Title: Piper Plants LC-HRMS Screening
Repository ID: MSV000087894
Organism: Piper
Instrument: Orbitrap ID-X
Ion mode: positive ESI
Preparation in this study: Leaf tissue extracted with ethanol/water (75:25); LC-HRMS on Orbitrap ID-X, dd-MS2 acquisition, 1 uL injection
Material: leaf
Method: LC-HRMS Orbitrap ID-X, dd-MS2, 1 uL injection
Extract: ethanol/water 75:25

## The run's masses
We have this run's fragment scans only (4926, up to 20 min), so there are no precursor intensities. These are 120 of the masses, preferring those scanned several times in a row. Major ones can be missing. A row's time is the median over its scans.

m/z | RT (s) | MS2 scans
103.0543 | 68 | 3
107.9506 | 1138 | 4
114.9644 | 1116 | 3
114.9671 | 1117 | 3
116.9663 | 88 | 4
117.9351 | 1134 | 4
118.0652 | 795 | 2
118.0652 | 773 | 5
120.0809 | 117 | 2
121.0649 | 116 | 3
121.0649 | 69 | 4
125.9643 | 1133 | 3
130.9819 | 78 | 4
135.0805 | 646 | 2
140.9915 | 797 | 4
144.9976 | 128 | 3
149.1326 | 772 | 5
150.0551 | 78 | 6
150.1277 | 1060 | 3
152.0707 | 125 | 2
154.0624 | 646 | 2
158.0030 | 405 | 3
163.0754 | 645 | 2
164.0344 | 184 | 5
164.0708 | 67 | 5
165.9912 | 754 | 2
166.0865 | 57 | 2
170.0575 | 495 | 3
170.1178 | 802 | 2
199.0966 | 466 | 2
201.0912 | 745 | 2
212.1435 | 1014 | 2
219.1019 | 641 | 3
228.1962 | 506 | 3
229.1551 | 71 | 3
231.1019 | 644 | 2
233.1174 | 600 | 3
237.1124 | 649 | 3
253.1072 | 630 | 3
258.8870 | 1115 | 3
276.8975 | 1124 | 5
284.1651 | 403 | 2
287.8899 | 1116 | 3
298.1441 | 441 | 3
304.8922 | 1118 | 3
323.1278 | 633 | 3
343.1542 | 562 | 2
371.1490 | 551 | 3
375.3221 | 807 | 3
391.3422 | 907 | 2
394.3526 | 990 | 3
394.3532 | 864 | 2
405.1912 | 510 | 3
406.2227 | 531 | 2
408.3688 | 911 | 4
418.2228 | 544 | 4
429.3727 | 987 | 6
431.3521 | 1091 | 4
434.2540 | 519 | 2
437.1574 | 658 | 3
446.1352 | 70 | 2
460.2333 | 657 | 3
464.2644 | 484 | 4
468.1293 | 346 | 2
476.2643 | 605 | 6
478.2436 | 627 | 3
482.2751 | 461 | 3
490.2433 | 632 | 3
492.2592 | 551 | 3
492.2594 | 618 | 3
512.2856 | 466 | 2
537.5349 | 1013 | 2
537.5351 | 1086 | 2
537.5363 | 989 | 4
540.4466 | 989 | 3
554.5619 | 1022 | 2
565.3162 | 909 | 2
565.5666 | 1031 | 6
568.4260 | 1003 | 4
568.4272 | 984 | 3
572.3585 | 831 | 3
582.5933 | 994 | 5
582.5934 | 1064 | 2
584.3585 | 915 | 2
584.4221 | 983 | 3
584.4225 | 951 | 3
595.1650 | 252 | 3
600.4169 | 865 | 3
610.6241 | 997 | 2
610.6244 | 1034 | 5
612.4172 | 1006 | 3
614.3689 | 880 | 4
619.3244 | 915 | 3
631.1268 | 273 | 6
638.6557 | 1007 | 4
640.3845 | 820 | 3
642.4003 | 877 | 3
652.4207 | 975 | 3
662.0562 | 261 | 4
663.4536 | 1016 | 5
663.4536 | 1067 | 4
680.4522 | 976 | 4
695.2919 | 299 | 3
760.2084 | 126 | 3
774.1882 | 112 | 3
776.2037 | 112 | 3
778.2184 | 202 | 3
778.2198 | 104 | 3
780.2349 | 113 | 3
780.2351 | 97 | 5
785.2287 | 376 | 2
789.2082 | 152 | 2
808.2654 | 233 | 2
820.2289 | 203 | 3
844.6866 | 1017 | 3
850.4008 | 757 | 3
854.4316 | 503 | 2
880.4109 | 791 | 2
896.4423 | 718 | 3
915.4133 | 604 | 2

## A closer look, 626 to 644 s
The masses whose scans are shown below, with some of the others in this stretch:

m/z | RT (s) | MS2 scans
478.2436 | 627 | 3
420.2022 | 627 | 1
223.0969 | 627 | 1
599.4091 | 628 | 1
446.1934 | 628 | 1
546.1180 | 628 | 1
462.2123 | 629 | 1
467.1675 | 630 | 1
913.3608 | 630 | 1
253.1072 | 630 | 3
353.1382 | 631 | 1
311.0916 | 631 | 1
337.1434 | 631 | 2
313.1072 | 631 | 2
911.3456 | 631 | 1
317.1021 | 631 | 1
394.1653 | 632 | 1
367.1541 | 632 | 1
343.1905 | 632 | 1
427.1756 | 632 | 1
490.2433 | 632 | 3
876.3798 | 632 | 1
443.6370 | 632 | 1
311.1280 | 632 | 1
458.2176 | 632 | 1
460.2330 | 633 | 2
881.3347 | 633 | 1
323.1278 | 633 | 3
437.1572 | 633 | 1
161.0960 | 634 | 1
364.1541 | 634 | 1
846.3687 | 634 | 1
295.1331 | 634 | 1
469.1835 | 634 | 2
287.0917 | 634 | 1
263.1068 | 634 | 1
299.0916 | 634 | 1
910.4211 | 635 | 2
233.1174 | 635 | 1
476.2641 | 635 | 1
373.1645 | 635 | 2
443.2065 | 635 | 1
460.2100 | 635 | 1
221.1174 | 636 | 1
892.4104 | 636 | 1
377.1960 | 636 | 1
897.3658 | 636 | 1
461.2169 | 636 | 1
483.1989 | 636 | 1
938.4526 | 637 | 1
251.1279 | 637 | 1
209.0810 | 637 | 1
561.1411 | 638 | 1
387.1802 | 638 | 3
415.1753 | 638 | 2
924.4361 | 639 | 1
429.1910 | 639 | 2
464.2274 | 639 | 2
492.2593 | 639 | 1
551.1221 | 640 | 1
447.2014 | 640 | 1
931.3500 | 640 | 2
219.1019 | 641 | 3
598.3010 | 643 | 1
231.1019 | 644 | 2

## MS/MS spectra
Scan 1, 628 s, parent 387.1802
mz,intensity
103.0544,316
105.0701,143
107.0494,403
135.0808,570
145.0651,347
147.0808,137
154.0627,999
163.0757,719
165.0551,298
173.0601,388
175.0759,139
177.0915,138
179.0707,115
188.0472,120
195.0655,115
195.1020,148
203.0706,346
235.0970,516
Ion formula C22H27O6+; adduct and structure open.
Annotated peaks: 235.0970 = C13H15O4+ loss of C9H12O2; 203.0706 = C12H11O3+ loss of C10H16O3; 195.1020 = C11H15O3+ loss of C11H12O3; 195.0655 = C10H11O4+ loss of C12H16O2; 188.0472 = C11H8O3+•; 179.0707 = C10H11O3+; 177.0915 = C11H13O2+; 175.0759 = C11H11O2+; 173.0601 = C11H9O2+; 165.0551 = C9H9O3+; 163.0757 = C10H11O2+; 154.0627 = C8H10O3+•; 147.0808 = C10H11O+; 145.0651 = C10H9O+; 135.0808 = C9H11O+; 107.0494 = C7H7O+; 105.0701 = C8H9+; 103.0544 = C8H7+

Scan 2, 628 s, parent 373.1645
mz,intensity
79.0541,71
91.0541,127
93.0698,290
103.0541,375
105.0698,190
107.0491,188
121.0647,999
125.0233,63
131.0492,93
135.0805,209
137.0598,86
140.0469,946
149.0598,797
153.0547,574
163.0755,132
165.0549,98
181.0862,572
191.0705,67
Ion formula C21H25O6+; adduct and structure open.
Annotated peaks: 191.0705 = C11H11O3+ loss of C10H14O3; 181.0862 = C10H13O3+ loss of C11H12O3; 165.0549 = C9H9O3+; 163.0755 = C10H11O2+; 153.0547 = C8H9O3+; 149.0598 = C9H9O2+; 140.0469 = C7H8O3+•; 137.0598 = C8H9O2+; 135.0805 = C9H11O+; 131.0492 = C9H7O+; 125.0233 = C6H5O3+; 121.0647 = C8H9O+; 107.0491 = C7H7O+; 105.0698 = C8H9+; 103.0541 = C8H7+; 93.0698 = C7H9+; 91.0541 = C7H7+; 79.0541 = C6H7+

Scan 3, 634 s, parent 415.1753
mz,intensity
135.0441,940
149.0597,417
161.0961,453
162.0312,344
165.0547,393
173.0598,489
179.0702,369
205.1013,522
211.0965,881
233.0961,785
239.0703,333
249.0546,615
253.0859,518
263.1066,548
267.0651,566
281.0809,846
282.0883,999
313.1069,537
Best ion formula, uncertain: C23H27O7+.
Annotated peaks: 313.1069 = C18H17O5+ loss of C5H10O2; 282.0883 = C17H14O4+•; 281.0809 = C17H13O4+ loss of C6H14O3; 267.0651 = C16H11O4+ loss of C7H16O3; 263.1066 = C18H15O2+ loss of C5H12O5; 253.0859 = C16H13O3+ loss of C7H14O4; 239.0703 = C15H11O3+ loss of C8H16O4; 233.0961 = C17H13O+ loss of C6H14O6; 211.0965 = C11H15O4+; 205.1013 = C16H13+; 179.0702 = C10H11O3+; 173.0598 = C11H9O2+; 165.0547 = C9H9O3+; 162.0312 = C9H6O3+•; 161.0961 = C11H13O+; 149.0597 = C9H9O2+; 135.0441 = C8H7O2+

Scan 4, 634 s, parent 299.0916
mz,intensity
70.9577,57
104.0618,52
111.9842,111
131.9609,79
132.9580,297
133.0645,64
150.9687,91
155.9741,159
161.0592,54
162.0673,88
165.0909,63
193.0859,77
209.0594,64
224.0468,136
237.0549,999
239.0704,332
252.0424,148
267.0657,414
C17H15O5+; most likely C17H14O5 as [M+H]+. No structure assigned.
Annotated peaks: 267.0657 = C16H11O4+ loss of CH4O; 252.0424 = C15H8O4+•; 239.0704 = C15H11O3+ loss of C2H4O2; 237.0549 = C15H9O3+ loss of C2H6O2; 224.0468 = C14H8O3+•; 209.0594 = C14H9O2+ loss of C3H6O3; 161.0592 = C10H9O2+ loss of C7H6O3; 133.0645 = C9H9O+ loss of C8H6O4

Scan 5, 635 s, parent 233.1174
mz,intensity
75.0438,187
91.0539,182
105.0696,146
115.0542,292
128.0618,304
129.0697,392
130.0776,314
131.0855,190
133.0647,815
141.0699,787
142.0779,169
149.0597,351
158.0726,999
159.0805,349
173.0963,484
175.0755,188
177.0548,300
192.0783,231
Ion formula C14H17O3+; adduct and structure open.
Annotated peaks: 192.0783 = C11H12O3+•; 177.0548 = C10H9O3+ loss of C4H8; 175.0755 = C11H11O2+ loss of C3H6O; 173.0963 = C12H13O+ loss of C2H4O2; 159.0805 = C11H11O+ loss of C3H6O2; 158.0726 = C11H10O+•; 149.0597 = C9H9O2+ loss of C5H8O; 142.0779 = C11H10+•; 141.0699 = C11H9+ loss of C3H8O3; 133.0647 = C9H9O+ loss of C5H8O2; 131.0855 = C10H11+ loss of C4H6O3; 130.0776 = C10H10+•; 129.0697 = C10H9+ loss of C4H8O3; 128.0618 = C10H8+•; 115.0542 = C9H7+ loss of C5H10O3; 105.0696 = C8H9+ loss of C6H8O3; 91.0539 = C7H7+ loss of C7H10O3; 75.0438 = C3H7O2+ loss of C11H10O

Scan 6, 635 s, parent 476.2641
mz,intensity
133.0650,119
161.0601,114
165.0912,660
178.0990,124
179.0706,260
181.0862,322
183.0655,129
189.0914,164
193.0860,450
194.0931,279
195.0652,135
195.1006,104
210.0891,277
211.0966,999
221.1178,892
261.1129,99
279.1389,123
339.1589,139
Best ion formula, uncertain: C26H38NO7+.
Annotated peaks: 261.1129 = C15H17O4+; 221.1178 = C13H17O3+; 211.0966 = C11H15O4+; 210.0891 = C11H14O4+•; 195.1006 = C11H15O3+; 195.0652 = C10H11O4+; 194.0931 = C11H14O3+•; 193.0860 = C11H13O3+; 189.0914 = C12H13O2+; 183.0655 = C9H11O4+; 181.0862 = C10H13O3+; 179.0706 = C10H11O3+; 178.0990 = C11H14O2+•; 165.0912 = C10H13O2+; 161.0601 = C10H9O2+; 133.0650 = C9H9O+

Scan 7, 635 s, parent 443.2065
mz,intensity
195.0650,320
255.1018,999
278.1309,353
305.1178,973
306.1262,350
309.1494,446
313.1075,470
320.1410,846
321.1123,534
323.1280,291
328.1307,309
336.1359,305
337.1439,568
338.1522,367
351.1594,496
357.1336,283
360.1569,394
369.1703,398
Best ion formula, uncertain: C25H31O7+.
Annotated peaks: 369.1703 = C22H25O5+ loss of C3H6O2; 360.1569 = C20H24O6+•; 357.1336 = C20H21O6+ loss of C5H10O; 351.1594 = C22H23O4+ loss of C3H8O3; 337.1439 = C21H21O4+ loss of C4H10O3; 336.1359 = C21H20O4+•; 328.1307 = C19H20O5+•; 323.1280 = C20H19O4+ loss of C5H12O3; 320.1410 = C21H20O3+•; 313.1075 = C18H17O5+ loss of C7H14O2; 255.1018 = C16H15O3+ loss of C9H16O4; 195.0650 = C10H11O4+

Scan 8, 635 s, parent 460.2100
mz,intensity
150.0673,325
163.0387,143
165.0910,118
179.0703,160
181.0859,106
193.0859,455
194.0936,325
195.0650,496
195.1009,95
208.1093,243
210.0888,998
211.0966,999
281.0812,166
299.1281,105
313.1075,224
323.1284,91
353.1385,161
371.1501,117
Best ion formula, uncertain: C26H31NNaO5+. This ion alone may not settle the call.
Annotated peaks: 353.1385 = C21H21O5+ loss of C5H10NNa; 323.1284 = C20H19O4+ loss of C6H12NNaO; 313.1075 = C18H17O5+ loss of C8H14NNa; 299.1281 = C18H19O4+ loss of C8H12NNaO; 281.0812 = C17H13O4+ loss of C9H18NNaO; 211.0966 = C11H15O4+; 210.0888 = C12H13NNaO+; 208.1093 = C13H15NNa+; 195.1009 = C11H15O3+; 195.0650 = C10H11O4+; 194.0936 = C12H13NNa+; 193.0859 = C11H13O3+; 181.0859 = C10H13O3+; 179.0703 = C10H11O3+; 165.0910 = C10H13O2+; 163.0387 = C9H7O3+; 150.0673 = C9H10O2+•

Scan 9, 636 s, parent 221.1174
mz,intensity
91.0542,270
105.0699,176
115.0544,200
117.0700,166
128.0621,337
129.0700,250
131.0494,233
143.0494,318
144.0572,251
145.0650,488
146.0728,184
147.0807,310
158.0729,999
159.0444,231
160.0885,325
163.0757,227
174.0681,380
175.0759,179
Ion formula C13H17O3+; adduct and structure open.
Annotated peaks: 175.0759 = C11H11O2+ loss of C2H6O; 174.0681 = C11H10O2+•; 163.0757 = C10H11O2+ loss of C3H6O; 160.0885 = C11H12O+•; 159.0444 = C10H7O2+; 158.0729 = C11H10O+•; 147.0807 = C10H11O+ loss of C3H6O2; 146.0728 = C10H10O+•; 145.0650 = C10H9O+ loss of C3H8O2; 144.0572 = C10H8O+•; 143.0494 = C10H7O+; 131.0494 = C9H7O+ loss of C4H10O2; 129.0700 = C10H9+ loss of C3H8O3; 128.0621 = C10H8+•; 117.0700 = C9H9+ loss of C4H8O3; 115.0544 = C9H7+ loss of C4H10O3; 105.0699 = C8H9+ loss of C5H8O3; 91.0542 = C7H7+ loss of C6H10O3

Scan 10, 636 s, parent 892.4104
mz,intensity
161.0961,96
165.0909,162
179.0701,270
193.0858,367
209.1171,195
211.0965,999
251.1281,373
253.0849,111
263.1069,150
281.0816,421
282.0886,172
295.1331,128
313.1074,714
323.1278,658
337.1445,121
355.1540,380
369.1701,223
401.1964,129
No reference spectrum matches. No confident formula. Fragments with one fitting formula: 165.0909 C10H13O2+.

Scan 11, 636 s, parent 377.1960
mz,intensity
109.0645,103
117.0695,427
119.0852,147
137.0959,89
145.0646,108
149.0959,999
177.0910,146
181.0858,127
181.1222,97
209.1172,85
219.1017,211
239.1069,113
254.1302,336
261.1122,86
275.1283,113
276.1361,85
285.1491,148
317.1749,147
Best ion formula, uncertain: C21H29O6+.
Annotated peaks: 317.1749 = C19H25O4+ loss of C2H4O2; 285.1491 = C18H21O3+ loss of C3H8O3; 275.1283 = C16H19O4+ loss of C5H10O2; 261.1122 = C15H17O4+ loss of C6H12O2; 254.1302 = C17H18O2+•; 219.1017 = C13H15O3+ loss of C8H14O3; 209.1172 = C12H17O3+ loss of C9H12O3; 181.1222 = C11H17O2+ loss of C10H12O4; 181.0858 = C10H13O3+ loss of C11H16O3; 177.0910 = C11H13O2+; 149.0959 = C10H13O+; 145.0646 = C10H9O+; 137.0959 = C9H13O+; 119.0852 = C9H11+; 117.0695 = C9H9+; 109.0645 = C7H9O+

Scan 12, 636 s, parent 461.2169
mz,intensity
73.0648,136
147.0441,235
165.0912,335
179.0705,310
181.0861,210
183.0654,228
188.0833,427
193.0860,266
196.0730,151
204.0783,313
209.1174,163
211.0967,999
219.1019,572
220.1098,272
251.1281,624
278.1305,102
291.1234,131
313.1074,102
C25H33O8+; most likely C25H32O8 as [M+H]+. No structure assigned.
Annotated peaks: 313.1074 = C18H17O5+ loss of C7H16O3; 291.1234 = C16H19O5+ loss of C9H14O3; 278.1305 = C19H18O2+•; 251.1281 = C14H19O4+; 220.1098 = C13H16O3+•; 219.1019 = C13H15O3+; 211.0967 = C11H15O4+; 209.1174 = C12H17O3+; 204.0783 = C12H12O3+•; 196.0730 = C10H12O4+•; 193.0860 = C11H13O3+; 188.0833 = C12H12O2+•; 183.0654 = C9H11O4+; 181.0861 = C10H13O3+; 179.0705 = C10H11O3+; 165.0912 = C10H13O2+; 147.0441 = C9H7O2+; 73.0648 = C4H9O+

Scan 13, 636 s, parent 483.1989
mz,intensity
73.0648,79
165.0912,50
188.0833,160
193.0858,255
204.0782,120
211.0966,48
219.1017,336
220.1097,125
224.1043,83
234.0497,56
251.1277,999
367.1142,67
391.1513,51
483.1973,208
C25H32NaO8+; most likely C25H32O8 as [M+Na]+. No structure assigned. This ion alone may not settle the call.
Annotated peaks: 483.1973 = C25H32NaO8+ (precursor); 391.1513 = C22H24NaO5+ loss of C3H8O3; 367.1142 = C19H20NaO6+ loss of C6H12O2; 251.1277 = C14H19O4+; 220.1097 = C13H16O3+•; 219.1017 = C13H15O3+; 211.0966 = C11H15O4+; 204.0782 = C12H12O3+•; 193.0858 = C11H13O3+; 188.0833 = C12H12O2+•; 165.0912 = C10H13O2+; 73.0648 = C4H9O+

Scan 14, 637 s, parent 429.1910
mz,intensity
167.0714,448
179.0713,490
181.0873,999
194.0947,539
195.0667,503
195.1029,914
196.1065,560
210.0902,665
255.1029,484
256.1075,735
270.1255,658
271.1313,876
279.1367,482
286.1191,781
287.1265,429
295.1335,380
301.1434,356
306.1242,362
Best ion formula, uncertain: C24H29O7+. A better scan would help confirm this.

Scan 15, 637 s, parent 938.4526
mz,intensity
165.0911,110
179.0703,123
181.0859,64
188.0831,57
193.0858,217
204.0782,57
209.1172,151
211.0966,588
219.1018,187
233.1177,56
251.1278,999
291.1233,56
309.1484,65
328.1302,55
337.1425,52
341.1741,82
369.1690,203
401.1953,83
C50H68NO16+; most likely C25H32O8 as [2M+NH4]+. No structure assigned. This ion alone may not settle the call.
Annotated peaks: 401.1953 = C23H29O6+; 369.1690 = C22H25O5+; 341.1741 = C21H25O4+; 337.1425 = C21H21O4+; 309.1484 = C20H21O3+; 291.1233 = C16H19O5+; 251.1278 = C14H19O4+; 233.1177 = C14H17O3+; 219.1018 = C13H15O3+; 211.0966 = C11H15O4+; 209.1172 = C12H17O3+; 193.0858 = C11H13O3+; 181.0859 = C10H13O3+; 179.0703 = C10H11O3+; 165.0911 = C10H13O2+

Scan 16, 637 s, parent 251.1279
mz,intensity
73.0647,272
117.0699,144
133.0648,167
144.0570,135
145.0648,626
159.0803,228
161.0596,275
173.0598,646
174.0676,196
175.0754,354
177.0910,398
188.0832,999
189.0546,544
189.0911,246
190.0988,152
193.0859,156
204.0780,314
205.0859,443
Ion formula C14H19O4+; adduct and structure open.
Annotated peaks: 205.0859 = C12H13O3+ loss of C2H6O; 204.0780 = C12H12O3+•; 193.0859 = C11H13O3+ loss of C3H6O; 190.0988 = C12H14O2+•; 189.0911 = C12H13O2+ loss of C2H6O2; 189.0546 = C11H9O3+; 188.0832 = C12H12O2+•; 177.0910 = C11H13O2+ loss of C3H6O2; 175.0754 = C11H11O2+ loss of C3H8O2; 174.0676 = C11H10O2+•; 173.0598 = C11H9O2+; 161.0596 = C10H9O2+ loss of C4H10O2; 159.0803 = C11H11O+ loss of C3H8O3; 145.0648 = C10H9O+ loss of C4H10O3; 144.0570 = C10H8O+•; 133.0648 = C9H9O+ loss of C5H10O3; 117.0699 = C9H9+ loss of C5H10O4; 73.0647 = C4H9O+ loss of C10H10O3

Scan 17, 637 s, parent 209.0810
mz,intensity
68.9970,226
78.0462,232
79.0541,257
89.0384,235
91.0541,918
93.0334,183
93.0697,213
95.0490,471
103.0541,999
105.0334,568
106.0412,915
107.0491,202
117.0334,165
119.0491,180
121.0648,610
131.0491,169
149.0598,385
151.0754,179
Ion formula C11H13O4+; adduct and structure open.
Annotated peaks: 151.0754 = C9H11O2+ loss of C2H2O2; 149.0598 = C9H9O2+ loss of C2H4O2; 131.0491 = C9H7O+ loss of C2H6O3; 121.0648 = C8H9O+ loss of C3H4O3; 119.0491 = C8H7O+ loss of C3H6O3; 117.0334 = C8H5O+ loss of C3H8O3; 107.0491 = C7H7O+ loss of C4H6O3; 106.0412 = C7H6O+•; 105.0334 = C7H5O+ loss of C4H8O3; 103.0541 = C8H7+ loss of C3H6O4; 95.0490 = C6H7O+ loss of C5H6O3; 93.0697 = C7H9+ loss of C4H4O4; 93.0334 = C6H5O+ loss of C5H8O3; 91.0541 = C7H7+ loss of C4H6O4; 89.0384 = C7H5+ loss of C4H8O4; 79.0541 = C6H7+ loss of C5H6O4; 78.0462 = C6H6+•; 68.9970 = C3HO2+ loss of C8H12O2

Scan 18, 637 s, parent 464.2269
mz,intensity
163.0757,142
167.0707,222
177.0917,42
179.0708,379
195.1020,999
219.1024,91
Best ion formula, uncertain: C24H34NO8+. This ion alone may not settle the call.
Annotated peaks: 219.1024 = C13H15O3+; 195.1020 = C11H15O3+; 179.0708 = C10H11O3+; 177.0917 = C11H13O2+; 167.0707 = C9H11O3+; 163.0757 = C10H11O2+

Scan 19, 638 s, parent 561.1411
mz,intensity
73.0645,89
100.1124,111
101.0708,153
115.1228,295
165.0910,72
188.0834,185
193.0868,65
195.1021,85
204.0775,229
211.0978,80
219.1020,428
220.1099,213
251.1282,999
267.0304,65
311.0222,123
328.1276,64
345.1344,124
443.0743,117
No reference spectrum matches. No confident formula. Fragments with one fitting formula: 165.0910 C10H13O2+, 115.1228 C6H15N2+, 101.0708 C4H9N2O+, 100.1124 C6H14N+, 73.0645 C4H9O+.

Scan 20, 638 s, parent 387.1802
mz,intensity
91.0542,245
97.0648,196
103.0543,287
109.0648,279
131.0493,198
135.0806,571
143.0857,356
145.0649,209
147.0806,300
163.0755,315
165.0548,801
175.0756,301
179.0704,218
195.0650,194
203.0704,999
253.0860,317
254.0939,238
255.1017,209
Ion formula C22H27O6+; adduct and structure open. Likely class: Benzodioxoles.
Annotated peaks: 255.1017 = C16H15O3+ loss of C6H12O3; 254.0939 = C16H14O3+•; 253.0860 = C16H13O3+ loss of C6H14O3; 203.0704 = C12H11O3+ loss of C10H16O3; 195.0650 = C10H11O4+ loss of C12H16O2; 179.0704 = C10H11O3+; 175.0756 = C11H11O2+; 165.0548 = C9H9O3+; 163.0755 = C10H11O2+; 147.0806 = C10H11O+; 145.0649 = C10H9O+; 143.0857 = C11H11+; 135.0806 = C9H11O+; 131.0493 = C9H7O+; 109.0648 = C7H9O+; 103.0543 = C8H7+; 97.0648 = C6H9O+; 91.0542 = C7H7+

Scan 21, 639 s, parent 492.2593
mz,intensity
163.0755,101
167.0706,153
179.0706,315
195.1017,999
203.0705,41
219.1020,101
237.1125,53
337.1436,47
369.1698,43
C26H38NO8+; most likely C26H34O8 as [M+NH4]+. No structure assigned.
Annotated peaks: 237.1125 = C13H17O4+; 219.1020 = C13H15O3+; 203.0705 = C12H11O3+; 195.1017 = C11H15O3+; 179.0706 = C10H11O3+; 167.0706 = C9H11O3+; 163.0755 = C10H11O2+

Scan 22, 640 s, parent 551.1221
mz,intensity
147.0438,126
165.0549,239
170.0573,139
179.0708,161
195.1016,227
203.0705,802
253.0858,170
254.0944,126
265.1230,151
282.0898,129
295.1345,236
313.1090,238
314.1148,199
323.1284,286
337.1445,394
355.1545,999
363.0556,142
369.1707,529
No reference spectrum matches. No confident formula.

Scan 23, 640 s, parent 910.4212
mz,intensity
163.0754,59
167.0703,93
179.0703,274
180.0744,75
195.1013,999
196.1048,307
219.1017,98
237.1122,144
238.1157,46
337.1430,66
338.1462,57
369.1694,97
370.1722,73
C48H64NO16+; most likely C24H30O8 as [2M+NH4]+. No structure assigned. This ion alone may not settle the call.
Annotated peaks: 369.1694 = C22H25O5+; 337.1430 = C21H21O4+; 237.1122 = C13H17O4+; 219.1017 = C13H15O3+; 195.1013 = C11H15O3+; 179.0703 = C10H11O3+; 167.0703 = C9H11O3+; 163.0754 = C10H11O2+

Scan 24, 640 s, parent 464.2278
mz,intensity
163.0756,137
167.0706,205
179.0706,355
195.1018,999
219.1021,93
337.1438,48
Appears at about the same time as scan 23, and the two masses fit one molecule, C24H30O8, as [2M+NH4]+ there and [M+NH4]+ here. That would make the ion C24H34NO8+.
Annotated peaks: 337.1438 = C21H21O4+; 219.1021 = C13H15O3+; 195.1018 = C11H15O3+; 179.0706 = C10H11O3+; 167.0706 = C9H11O3+; 163.0756 = C10H11O2+

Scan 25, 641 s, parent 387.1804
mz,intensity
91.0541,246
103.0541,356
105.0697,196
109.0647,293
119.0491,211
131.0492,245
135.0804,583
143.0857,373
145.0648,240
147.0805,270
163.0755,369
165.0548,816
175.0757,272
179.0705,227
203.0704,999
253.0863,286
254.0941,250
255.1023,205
Ion formula C22H27O6+; adduct and structure open. Likely class: Benzodioxoles.
Annotated peaks: 255.1023 = C16H15O3+ loss of C6H12O3; 254.0941 = C16H14O3+•; 253.0863 = C16H13O3+ loss of C6H14O3; 203.0704 = C12H11O3+ loss of C10H16O3; 179.0705 = C10H11O3+; 175.0757 = C11H11O2+; 165.0548 = C9H9O3+; 163.0755 = C10H11O2+; 147.0805 = C10H11O+; 145.0648 = C10H9O+; 143.0857 = C11H11+; 135.0804 = C9H11O+; 131.0492 = C9H7O+; 119.0491 = C8H7O+; 109.0647 = C7H9O+; 105.0697 = C8H9+; 103.0541 = C8H7+; 91.0541 = C7H7+

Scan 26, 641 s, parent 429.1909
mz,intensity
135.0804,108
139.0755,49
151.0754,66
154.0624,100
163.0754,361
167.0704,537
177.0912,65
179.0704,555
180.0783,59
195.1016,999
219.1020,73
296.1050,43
Appears at about the same time as scan 23, and together they fit one molecule, C24H30O8, as [2M+NH4]+ there and [M+H-H2O]+ here. The ion is then C24H29O7+.
Annotated peaks: 219.1020 = C13H15O3+; 195.1016 = C11H15O3+; 179.0704 = C10H11O3+; 177.0912 = C11H13O2+; 167.0704 = C9H11O3+; 163.0754 = C10H11O2+; 154.0624 = C8H10O3+•; 151.0754 = C9H11O2+; 139.0755 = C8H11O2+; 135.0804 = C9H11O+

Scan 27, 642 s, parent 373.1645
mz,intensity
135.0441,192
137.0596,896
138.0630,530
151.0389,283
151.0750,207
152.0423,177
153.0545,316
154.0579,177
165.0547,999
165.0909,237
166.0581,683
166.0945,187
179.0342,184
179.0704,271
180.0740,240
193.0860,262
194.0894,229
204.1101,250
C21H25O6+; most likely C21H24O6 as [M+H]+. No structure assigned.
Annotated peaks: 193.0860 = C11H13O3+ loss of C10H12O3; 179.0704 = C10H11O3+ loss of C11H14O3; 179.0342 = C9H7O4+ loss of C12H18O2; 165.0909 = C10H13O2+; 165.0547 = C9H9O3+; 153.0545 = C8H9O3+; 151.0750 = C9H11O2+; 151.0389 = C8H7O3+; 137.0596 = C8H9O2+; 135.0441 = C8H7O2+

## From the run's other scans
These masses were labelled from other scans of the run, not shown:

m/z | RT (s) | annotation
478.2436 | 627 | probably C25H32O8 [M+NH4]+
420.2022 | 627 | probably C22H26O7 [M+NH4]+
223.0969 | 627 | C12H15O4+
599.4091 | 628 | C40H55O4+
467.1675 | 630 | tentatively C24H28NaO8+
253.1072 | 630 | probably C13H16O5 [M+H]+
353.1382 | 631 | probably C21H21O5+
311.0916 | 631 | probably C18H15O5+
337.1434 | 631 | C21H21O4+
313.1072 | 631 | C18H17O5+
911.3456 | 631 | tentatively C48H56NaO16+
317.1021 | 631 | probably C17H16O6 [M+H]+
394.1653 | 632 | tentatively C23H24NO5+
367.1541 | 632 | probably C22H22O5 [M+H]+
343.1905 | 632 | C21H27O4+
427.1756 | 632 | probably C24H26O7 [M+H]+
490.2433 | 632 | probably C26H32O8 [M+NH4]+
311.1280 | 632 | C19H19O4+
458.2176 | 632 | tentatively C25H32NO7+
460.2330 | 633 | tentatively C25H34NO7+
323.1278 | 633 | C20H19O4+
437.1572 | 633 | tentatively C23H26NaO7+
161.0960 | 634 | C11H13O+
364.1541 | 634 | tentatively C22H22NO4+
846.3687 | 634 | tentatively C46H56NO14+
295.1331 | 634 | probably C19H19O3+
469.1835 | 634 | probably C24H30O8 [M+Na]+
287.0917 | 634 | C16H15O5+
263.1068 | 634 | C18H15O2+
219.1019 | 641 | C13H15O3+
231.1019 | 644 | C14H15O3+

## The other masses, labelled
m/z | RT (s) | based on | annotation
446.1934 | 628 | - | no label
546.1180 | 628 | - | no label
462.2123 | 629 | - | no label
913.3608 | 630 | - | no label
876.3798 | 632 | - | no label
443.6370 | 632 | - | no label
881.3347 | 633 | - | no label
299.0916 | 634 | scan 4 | probably C17H14O5 [M+H]+
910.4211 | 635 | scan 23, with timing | probably [2M+NH4]+ of the molecule that gives 464.2274 (C24H30O8)
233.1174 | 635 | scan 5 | C14H17O3+
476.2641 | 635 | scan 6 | tentatively C26H38NO7+
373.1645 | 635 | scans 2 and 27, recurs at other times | probably C21H24O6 [M+H]+ (perhaps background, or a peak's tail)
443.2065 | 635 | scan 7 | tentatively C25H31O7+
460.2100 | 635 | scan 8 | tentatively C26H31NNaO5+
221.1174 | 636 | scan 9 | C13H17O3+
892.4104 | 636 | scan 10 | no label
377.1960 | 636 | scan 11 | tentatively C21H29O6+
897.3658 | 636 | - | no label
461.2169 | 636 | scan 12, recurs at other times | probably C25H32O8 [M+H]+ (perhaps background, or a peak's tail)
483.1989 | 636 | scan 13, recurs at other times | probably C25H32O8 [M+Na]+ (perhaps background, or a peak's tail)
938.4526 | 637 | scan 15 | probably C25H32O8 [2M+NH4]+
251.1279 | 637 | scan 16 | C14H19O4+
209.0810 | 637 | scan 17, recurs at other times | C11H13O4+ (perhaps background, or a peak's tail)
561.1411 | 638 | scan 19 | no label
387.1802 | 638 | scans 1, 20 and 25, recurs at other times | C22H27O6+ (perhaps background, or a peak's tail)
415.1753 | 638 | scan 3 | tentatively C23H27O7+
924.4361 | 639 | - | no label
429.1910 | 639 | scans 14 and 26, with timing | probably [M+H-H2O]+ of the molecule that gives 464.2274 (C24H30O8)
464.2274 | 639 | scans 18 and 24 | probably C24H30O8 [M+NH4]+
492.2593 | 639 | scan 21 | probably C26H34O8 [M+NH4]+
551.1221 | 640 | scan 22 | no label
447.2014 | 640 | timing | probably [M+H]+ of the molecule that gives 464.2274 (C24H30O8)
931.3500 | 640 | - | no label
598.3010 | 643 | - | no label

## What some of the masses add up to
- At 639 s, 4 masses probably come from one molecule, C24H30O8: 464.2274 [M+NH4]+, 447.2014 [M+H]+, 429.1910 [M+H-H2O]+ and 910.4211 [2M+NH4]+.